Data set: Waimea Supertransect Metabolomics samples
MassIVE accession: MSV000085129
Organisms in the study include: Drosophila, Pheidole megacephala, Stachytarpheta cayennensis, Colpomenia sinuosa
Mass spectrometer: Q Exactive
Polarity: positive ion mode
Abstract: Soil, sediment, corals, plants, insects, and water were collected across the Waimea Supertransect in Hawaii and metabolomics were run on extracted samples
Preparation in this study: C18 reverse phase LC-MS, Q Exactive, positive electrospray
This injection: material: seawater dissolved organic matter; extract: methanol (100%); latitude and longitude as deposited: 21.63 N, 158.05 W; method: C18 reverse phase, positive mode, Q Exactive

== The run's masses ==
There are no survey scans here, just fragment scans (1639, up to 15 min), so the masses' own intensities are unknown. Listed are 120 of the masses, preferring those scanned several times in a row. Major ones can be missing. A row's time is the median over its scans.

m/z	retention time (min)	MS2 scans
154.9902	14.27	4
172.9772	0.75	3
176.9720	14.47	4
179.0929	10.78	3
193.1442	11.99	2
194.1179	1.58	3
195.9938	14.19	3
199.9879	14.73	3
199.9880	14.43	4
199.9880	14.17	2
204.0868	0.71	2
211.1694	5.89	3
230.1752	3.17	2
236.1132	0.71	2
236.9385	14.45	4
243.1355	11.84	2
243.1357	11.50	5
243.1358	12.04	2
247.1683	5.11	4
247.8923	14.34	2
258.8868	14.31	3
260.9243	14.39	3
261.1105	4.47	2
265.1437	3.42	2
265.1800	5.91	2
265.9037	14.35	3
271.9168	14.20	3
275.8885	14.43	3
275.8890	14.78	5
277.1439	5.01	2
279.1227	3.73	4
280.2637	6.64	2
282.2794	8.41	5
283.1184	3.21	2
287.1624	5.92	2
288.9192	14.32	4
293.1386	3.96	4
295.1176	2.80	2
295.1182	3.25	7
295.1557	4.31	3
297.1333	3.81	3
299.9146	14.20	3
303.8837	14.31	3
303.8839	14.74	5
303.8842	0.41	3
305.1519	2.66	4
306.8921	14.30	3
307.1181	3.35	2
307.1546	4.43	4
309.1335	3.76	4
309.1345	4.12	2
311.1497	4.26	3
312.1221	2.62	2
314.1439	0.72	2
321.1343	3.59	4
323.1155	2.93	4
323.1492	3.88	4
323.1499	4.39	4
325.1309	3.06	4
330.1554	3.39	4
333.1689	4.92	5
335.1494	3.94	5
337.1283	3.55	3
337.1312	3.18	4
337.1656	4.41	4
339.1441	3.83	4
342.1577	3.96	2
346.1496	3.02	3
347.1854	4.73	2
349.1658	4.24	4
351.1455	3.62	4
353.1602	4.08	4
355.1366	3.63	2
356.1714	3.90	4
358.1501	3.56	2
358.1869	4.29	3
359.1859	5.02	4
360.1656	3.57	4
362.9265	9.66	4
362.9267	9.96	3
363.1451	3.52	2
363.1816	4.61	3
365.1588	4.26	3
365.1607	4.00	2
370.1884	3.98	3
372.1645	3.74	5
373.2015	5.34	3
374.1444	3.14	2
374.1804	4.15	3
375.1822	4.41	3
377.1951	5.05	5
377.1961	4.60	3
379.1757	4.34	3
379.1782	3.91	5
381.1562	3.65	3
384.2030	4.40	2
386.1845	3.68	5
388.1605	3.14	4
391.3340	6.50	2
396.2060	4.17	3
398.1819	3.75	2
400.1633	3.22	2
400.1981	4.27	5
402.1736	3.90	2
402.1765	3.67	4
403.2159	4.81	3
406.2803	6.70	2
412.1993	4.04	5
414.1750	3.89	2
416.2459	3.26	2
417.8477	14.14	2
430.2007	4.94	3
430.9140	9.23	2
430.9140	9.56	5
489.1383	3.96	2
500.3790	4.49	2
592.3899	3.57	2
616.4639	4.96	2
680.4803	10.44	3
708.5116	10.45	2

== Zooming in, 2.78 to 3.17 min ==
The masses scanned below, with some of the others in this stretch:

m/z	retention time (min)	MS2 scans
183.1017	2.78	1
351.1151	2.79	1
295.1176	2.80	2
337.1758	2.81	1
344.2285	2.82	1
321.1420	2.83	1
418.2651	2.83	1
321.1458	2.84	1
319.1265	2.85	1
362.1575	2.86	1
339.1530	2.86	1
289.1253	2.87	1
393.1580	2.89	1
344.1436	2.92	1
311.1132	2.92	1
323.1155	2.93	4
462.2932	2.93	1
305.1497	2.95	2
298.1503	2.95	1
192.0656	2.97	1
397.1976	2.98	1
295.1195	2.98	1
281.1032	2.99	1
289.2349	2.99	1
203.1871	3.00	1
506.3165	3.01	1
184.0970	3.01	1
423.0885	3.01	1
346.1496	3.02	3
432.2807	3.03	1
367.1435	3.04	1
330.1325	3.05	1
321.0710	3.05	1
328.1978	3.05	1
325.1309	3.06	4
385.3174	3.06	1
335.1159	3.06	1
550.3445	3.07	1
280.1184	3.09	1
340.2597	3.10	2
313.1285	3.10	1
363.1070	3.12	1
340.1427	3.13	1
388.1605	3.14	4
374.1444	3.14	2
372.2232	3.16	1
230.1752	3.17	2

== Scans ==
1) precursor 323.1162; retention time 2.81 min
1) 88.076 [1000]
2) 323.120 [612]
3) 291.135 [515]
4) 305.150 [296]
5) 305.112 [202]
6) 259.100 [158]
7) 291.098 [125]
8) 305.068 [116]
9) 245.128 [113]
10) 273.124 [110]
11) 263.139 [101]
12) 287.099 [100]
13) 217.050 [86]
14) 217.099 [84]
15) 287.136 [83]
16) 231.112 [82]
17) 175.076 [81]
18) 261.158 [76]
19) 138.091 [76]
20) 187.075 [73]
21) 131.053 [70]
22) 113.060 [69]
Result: By mass alone: 113.060 C6H9O2+, 88.076 C4H10NO+.

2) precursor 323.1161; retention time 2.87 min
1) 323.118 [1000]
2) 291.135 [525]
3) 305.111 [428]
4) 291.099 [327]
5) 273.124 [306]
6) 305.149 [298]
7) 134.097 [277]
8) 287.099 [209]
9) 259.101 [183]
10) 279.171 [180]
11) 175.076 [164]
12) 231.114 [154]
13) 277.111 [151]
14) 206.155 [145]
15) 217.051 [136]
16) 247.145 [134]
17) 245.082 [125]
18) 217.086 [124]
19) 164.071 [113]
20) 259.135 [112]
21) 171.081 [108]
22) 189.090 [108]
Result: Mass differences fit CH2O2 to 277.111, CH2O2 + H2O to 259.101. By mass alone: 134.097 C9H12N+.

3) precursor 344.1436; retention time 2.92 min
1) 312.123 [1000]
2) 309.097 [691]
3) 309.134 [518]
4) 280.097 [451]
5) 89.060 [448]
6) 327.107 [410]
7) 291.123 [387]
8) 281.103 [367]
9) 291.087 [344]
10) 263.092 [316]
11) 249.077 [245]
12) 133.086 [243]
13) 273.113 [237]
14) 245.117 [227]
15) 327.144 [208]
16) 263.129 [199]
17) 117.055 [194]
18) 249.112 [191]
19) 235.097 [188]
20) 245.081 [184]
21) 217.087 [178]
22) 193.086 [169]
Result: By mass alone: 117.055 C5H9O3+, 89.060 C4H9O2+.

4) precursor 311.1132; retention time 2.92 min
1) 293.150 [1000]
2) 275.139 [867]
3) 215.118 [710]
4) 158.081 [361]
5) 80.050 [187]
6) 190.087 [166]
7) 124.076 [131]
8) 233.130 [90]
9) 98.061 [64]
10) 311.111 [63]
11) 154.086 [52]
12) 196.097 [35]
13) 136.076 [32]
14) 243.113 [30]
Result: Ion formula C15H19O7+; adduct and structure open. A better scan would help confirm this. Some main peaks are unassigned, so the spectrum may be mixed.

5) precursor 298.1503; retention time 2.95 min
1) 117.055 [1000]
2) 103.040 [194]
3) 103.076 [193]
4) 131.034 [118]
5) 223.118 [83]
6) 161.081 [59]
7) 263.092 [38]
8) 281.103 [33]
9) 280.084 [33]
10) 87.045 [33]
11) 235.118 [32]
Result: Tentatively COC(=O)COCCOCCOCCOCC(=O)O (C11H20O8, [M+NH4]+). (p = 0.55). Class: Carboxylic acids and derivatives.
Chance of each structure for C11H20O8 [M+NH4]+:
COC(=O)COCCOCCOCCOCC(=O)O 55%
not listed 45%
Peak formulas, by exact mass:
103.040 C4H7O3+
103.076 C5H11O2+
117.055 C5H9O3+
131.034 C5H7O4+
161.081 C7H13O4+
223.118 C9H19O6+

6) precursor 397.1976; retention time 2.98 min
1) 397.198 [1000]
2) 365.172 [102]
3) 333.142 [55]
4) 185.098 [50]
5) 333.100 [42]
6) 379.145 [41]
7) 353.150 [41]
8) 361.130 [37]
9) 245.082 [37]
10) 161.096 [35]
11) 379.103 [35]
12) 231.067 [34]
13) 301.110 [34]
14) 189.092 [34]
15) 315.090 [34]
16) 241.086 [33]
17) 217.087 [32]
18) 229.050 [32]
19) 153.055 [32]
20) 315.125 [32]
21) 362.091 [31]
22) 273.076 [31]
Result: Best ion formula, uncertain: C19H29N2O7+. Another ion of the same compound would help confirm this. (p = 0.55).
Peak formulas, by exact mass:
153.055 C8H9O3+
161.096 C11H13O+
185.098 C13H13O+
189.092 C12H13O2+
217.087 C13H13O3+
301.110 C17H17O5+
315.125 C18H19O5+
353.150 C17H23NO7+•
365.172 C18H25N2O6+
397.198 C19H29N2O7+ precursor

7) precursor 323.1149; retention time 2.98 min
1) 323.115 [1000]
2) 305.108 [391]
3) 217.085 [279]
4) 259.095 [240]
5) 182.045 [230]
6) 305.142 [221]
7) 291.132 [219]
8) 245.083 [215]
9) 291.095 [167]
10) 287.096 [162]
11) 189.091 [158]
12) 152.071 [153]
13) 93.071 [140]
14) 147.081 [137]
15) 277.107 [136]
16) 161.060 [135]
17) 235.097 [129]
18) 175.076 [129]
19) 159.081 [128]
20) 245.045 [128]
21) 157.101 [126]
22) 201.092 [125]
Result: Mass differences fit 2 H2O to 287.096. By mass alone: 157.101 C12H13+, 93.071 C7H9+.

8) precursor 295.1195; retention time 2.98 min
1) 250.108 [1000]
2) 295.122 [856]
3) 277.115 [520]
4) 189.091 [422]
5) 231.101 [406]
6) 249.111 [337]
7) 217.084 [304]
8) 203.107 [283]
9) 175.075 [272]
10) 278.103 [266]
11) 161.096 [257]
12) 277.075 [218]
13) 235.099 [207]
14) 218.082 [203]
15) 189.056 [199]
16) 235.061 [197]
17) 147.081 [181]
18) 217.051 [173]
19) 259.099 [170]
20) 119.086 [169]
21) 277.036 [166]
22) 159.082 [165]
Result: Likely metal adduct ion. (p = 0.61)

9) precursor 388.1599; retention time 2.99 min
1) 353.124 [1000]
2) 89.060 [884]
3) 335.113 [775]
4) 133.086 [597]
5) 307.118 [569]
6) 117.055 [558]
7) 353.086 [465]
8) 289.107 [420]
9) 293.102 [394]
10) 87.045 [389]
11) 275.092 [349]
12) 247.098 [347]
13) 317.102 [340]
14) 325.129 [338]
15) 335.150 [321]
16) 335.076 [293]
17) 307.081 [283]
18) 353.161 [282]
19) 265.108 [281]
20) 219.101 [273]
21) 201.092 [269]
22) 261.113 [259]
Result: Likely metal adduct ion. (p = 0.63)

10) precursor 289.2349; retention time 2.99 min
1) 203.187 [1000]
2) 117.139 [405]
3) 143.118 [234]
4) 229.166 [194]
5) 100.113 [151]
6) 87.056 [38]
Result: C12H29N6O2+; most likely C12H28N6O2 as [M+H]+. No structure assigned. (p = 0.71).
Chance of each structure for C12H28N6O2 [M+H]+:
CN(C)NC(=O)NCCCCCCNC(=O)NN(C)C 42%
NCCNC(=O)NCCCCCCNC(=O)NCCN 20%
not listed 38%
Peak formulas, by exact mass:
100.113 C6H14N+
117.139 C6H17N2+
143.118 C7H15N2O+
203.187 C9H23N4O+
229.166 C10H21N4O2+

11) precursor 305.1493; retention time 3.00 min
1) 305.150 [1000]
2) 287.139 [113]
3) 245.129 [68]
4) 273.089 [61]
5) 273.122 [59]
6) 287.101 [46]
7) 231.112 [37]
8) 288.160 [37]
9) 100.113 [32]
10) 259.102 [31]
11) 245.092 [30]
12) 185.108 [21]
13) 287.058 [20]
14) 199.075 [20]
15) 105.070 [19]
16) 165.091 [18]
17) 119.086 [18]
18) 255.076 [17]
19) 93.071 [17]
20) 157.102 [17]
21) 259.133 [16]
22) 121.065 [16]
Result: C16H21N2O4+; most likely C16H20N2O4 as [M+H]+. No structure assigned. A better scan would help confirm this. (p = 0.79).
Peak formulas, by exact mass:
93.071 C7H9+
100.113 C6H14N+
105.070 C8H9+
119.086 C9H11+
121.065 C8H9O+
157.102 C12H13+
165.091 C10H13O2+
185.108 C12H13N2+
199.075 C13H11O2+
245.092 C13H13N2O3+
245.129 C14H17N2O2+
287.139 C16H19N2O3+
305.150 C16H21N2O4+ precursor

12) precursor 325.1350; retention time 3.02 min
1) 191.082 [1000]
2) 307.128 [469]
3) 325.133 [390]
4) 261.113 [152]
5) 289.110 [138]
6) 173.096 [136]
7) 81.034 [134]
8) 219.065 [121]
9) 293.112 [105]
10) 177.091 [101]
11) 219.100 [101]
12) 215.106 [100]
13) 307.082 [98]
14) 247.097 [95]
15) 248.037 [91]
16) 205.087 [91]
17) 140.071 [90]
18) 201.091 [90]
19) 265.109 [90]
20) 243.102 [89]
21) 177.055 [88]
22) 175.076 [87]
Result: Reads as calcium adduct ion (CaC10H27N3O4S+). (p = 0.59)

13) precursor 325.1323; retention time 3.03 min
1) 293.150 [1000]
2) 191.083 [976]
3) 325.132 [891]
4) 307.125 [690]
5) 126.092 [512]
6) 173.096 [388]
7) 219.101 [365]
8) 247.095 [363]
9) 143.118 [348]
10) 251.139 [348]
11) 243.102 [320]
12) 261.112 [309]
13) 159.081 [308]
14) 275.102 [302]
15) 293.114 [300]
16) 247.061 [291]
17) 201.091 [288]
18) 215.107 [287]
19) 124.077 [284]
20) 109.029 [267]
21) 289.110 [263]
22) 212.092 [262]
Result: Likely metal adduct ion. (p = 0.57)

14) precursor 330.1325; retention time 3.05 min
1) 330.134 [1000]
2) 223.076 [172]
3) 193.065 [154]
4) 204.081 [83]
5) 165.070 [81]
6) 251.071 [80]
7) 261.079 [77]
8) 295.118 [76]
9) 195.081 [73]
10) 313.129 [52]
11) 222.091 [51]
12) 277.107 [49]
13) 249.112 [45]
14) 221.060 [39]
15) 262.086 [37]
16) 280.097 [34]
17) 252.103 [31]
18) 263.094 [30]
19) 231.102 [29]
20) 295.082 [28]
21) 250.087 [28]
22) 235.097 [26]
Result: C18H20NO5+; most likely C18H19NO5 as [M+H]+. No structure assigned. (p = 0.78).
Chance of each structure for C18H19NO5 [M+H]+:
COC1C=CC23c4cc5c(cc4C(=O)CC2(O)CNC3C1)OCO5 14%
not listed 86%
Peak formulas, by exact mass:
165.070 C13H9+
193.065 C14H9O+
195.081 C14H11O+
204.081 C15H10N+
221.060 C15H9O2+
222.091 C15H12NO+
223.076 C15H11O2+
231.102 C14H15O3+
235.097 C13H15O4+
249.112 C14H17O4+
250.087 C16H12NO2+
251.071 C16H11O3+
252.103 C16H14NO2+
261.079 C17H11NO2+•
262.086 C17H12NO2+
263.094 C17H13NO2+•
277.107 C15H17O5+
280.097 C17H14NO3+
330.134 C18H20NO5+ precursor

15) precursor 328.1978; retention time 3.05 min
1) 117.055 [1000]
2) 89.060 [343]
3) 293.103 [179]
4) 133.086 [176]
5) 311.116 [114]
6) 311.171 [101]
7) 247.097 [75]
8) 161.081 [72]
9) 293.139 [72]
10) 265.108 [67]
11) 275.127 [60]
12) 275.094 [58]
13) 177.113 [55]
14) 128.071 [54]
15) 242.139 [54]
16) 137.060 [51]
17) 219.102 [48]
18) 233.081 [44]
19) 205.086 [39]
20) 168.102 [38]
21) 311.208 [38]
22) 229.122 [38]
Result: Tentatively COC(=O)COCCOCCOCCOCCOCCO or a related isomer (C13H26O8, [M+NH4]+). (p = 0.52).
Chance of each structure for C13H26O8 [M+NH4]+:
COC(=O)COCCOCCOCCOCCOCCO 24%
not listed 76%
Peak formulas, by exact mass:
89.060 C4H9O2+
117.055 C5H9O3+
133.086 C6H13O3+
137.060 C8H9O2+
161.081 C7H13O4+
177.113 C8H17O4+
242.139 C12H20NO4+
311.171 C13H27O8+

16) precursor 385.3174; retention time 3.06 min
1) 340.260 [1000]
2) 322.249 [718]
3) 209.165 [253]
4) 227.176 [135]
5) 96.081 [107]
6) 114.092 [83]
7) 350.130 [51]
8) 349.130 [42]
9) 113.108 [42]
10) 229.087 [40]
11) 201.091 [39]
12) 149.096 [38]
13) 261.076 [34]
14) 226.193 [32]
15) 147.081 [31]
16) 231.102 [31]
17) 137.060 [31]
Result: Tentative formulas, best first: C20H41N4O3+, score 0.30. Mass differences fit C2H7N to 340.260. By mass alone: 114.092 C6H12NO+, 96.081 C6H10N+.

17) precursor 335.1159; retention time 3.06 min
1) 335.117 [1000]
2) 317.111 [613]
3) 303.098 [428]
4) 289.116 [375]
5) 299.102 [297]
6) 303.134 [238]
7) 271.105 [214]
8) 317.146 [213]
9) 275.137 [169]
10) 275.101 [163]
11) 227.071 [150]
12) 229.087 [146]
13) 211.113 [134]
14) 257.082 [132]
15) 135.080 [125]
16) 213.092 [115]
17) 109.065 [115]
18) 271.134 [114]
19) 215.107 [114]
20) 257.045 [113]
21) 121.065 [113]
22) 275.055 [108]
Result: By mass alone: 121.065 C8H9O+, 109.065 C7H9O+.

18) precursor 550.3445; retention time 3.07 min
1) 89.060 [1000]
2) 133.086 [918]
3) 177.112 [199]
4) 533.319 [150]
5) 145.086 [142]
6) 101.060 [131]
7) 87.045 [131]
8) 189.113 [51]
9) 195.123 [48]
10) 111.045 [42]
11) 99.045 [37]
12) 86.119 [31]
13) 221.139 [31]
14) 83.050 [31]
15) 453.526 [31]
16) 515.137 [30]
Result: Tentatively OCCOCCOCCOCC(COCCOCCO)(COCCOCCO)COCCOCCO or a related isomer (C23H48O13, [M+NH4]+). (p = 0.51).
Peak formulas, by exact mass:
87.045 C4H7O2+
89.060 C4H9O2+
101.060 C5H9O2+
111.045 C6H7O2+
133.086 C6H13O3+
145.086 C7H13O3+
177.112 C8H17O4+
189.113 C9H17O4+
195.123 C8H19O5+
533.319 C23H49O13+

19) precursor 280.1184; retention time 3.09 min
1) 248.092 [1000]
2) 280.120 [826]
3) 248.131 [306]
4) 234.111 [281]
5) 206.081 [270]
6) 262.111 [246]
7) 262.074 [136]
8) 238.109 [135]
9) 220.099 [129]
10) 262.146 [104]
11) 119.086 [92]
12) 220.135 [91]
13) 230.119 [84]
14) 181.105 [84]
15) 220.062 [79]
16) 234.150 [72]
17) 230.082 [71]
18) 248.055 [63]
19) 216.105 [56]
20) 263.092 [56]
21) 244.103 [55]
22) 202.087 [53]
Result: Best ion formula, uncertain: C14H18NO5+.

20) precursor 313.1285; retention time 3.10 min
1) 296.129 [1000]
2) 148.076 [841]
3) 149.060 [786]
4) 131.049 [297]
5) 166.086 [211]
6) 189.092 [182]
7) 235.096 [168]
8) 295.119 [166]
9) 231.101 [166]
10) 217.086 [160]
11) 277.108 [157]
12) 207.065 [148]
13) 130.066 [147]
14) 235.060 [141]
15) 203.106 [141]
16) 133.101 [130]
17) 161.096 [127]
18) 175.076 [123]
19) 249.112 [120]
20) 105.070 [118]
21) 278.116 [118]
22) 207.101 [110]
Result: C15H21O7+; most likely C15H20O7 as [M+H]+. No structure assigned.

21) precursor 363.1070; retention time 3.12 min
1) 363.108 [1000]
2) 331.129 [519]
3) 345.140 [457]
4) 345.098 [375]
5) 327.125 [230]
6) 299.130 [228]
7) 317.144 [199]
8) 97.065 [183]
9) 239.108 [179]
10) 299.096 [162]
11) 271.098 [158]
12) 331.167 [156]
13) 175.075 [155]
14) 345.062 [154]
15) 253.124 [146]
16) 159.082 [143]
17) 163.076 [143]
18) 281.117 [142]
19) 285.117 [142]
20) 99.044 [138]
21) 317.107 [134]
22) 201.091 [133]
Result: Mass differences fit H2O to 345.098. By mass alone: 99.044 C5H7O2+, 97.065 C6H9O+.

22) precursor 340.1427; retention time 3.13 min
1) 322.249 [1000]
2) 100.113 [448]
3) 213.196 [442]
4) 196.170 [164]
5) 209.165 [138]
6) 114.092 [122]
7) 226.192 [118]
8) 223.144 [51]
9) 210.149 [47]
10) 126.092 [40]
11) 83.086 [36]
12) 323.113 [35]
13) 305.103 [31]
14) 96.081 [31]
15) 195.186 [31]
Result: By mass alone: 114.092 C6H12NO+, 100.113 C6H14N+.

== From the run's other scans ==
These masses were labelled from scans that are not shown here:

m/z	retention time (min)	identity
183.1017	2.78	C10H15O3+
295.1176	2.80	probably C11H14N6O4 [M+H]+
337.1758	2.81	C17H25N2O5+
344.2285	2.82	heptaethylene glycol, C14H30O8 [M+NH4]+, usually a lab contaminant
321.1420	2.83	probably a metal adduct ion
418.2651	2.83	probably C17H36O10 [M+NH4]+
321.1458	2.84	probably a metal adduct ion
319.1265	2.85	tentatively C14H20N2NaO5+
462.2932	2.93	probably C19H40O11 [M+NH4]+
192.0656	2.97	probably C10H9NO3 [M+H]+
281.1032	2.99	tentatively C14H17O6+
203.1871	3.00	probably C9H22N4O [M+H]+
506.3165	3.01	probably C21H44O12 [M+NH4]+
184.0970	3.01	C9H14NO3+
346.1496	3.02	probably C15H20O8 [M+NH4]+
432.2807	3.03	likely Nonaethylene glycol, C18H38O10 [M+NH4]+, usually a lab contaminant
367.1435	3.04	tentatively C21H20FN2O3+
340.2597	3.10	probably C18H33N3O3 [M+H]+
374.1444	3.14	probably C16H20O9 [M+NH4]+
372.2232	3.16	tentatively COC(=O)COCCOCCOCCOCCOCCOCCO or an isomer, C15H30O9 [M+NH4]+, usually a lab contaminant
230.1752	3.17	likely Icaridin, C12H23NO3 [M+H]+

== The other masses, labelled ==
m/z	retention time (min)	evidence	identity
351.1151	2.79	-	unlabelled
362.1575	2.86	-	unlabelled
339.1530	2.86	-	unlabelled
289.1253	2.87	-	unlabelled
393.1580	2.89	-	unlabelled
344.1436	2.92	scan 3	unlabelled
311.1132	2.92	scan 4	probably C15H19O7+ (the spectrum may be mixed)
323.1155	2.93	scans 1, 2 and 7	unlabelled
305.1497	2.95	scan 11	probably C16H20N2O4 [M+H]+
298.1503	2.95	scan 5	tentatively COC(=O)COCCOCCOCCOCC(=O)O, C11H20O8 [M+NH4]+, usually a lab contaminant
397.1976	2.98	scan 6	tentatively C19H29N2O7+
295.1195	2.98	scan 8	probably a metal adduct ion
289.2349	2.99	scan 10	probably C12H28N6O2 [M+H]+
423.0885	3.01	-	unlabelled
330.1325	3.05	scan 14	probably C18H19NO5 [M+H]+
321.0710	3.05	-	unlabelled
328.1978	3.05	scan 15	tentatively COC(=O)COCCOCCOCCOCCOCCO or an isomer, C13H26O8 [M+NH4]+, usually a lab contaminant
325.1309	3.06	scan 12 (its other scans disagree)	probably a calcium adduct ion
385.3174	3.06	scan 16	unlabelled
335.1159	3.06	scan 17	unlabelled
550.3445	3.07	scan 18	tentatively OCCOCCOCCOCC(COCCOCCO)(COCCOCCO)COCCOCCO or an isomer, C23H48O13 [M+NH4]+, usually a lab contaminant
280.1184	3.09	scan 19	tentatively C14H18NO5+
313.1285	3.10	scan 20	probably C15H20O7 [M+H]+
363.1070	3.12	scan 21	unlabelled
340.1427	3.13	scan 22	unlabelled
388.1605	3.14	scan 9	probably a metal adduct ion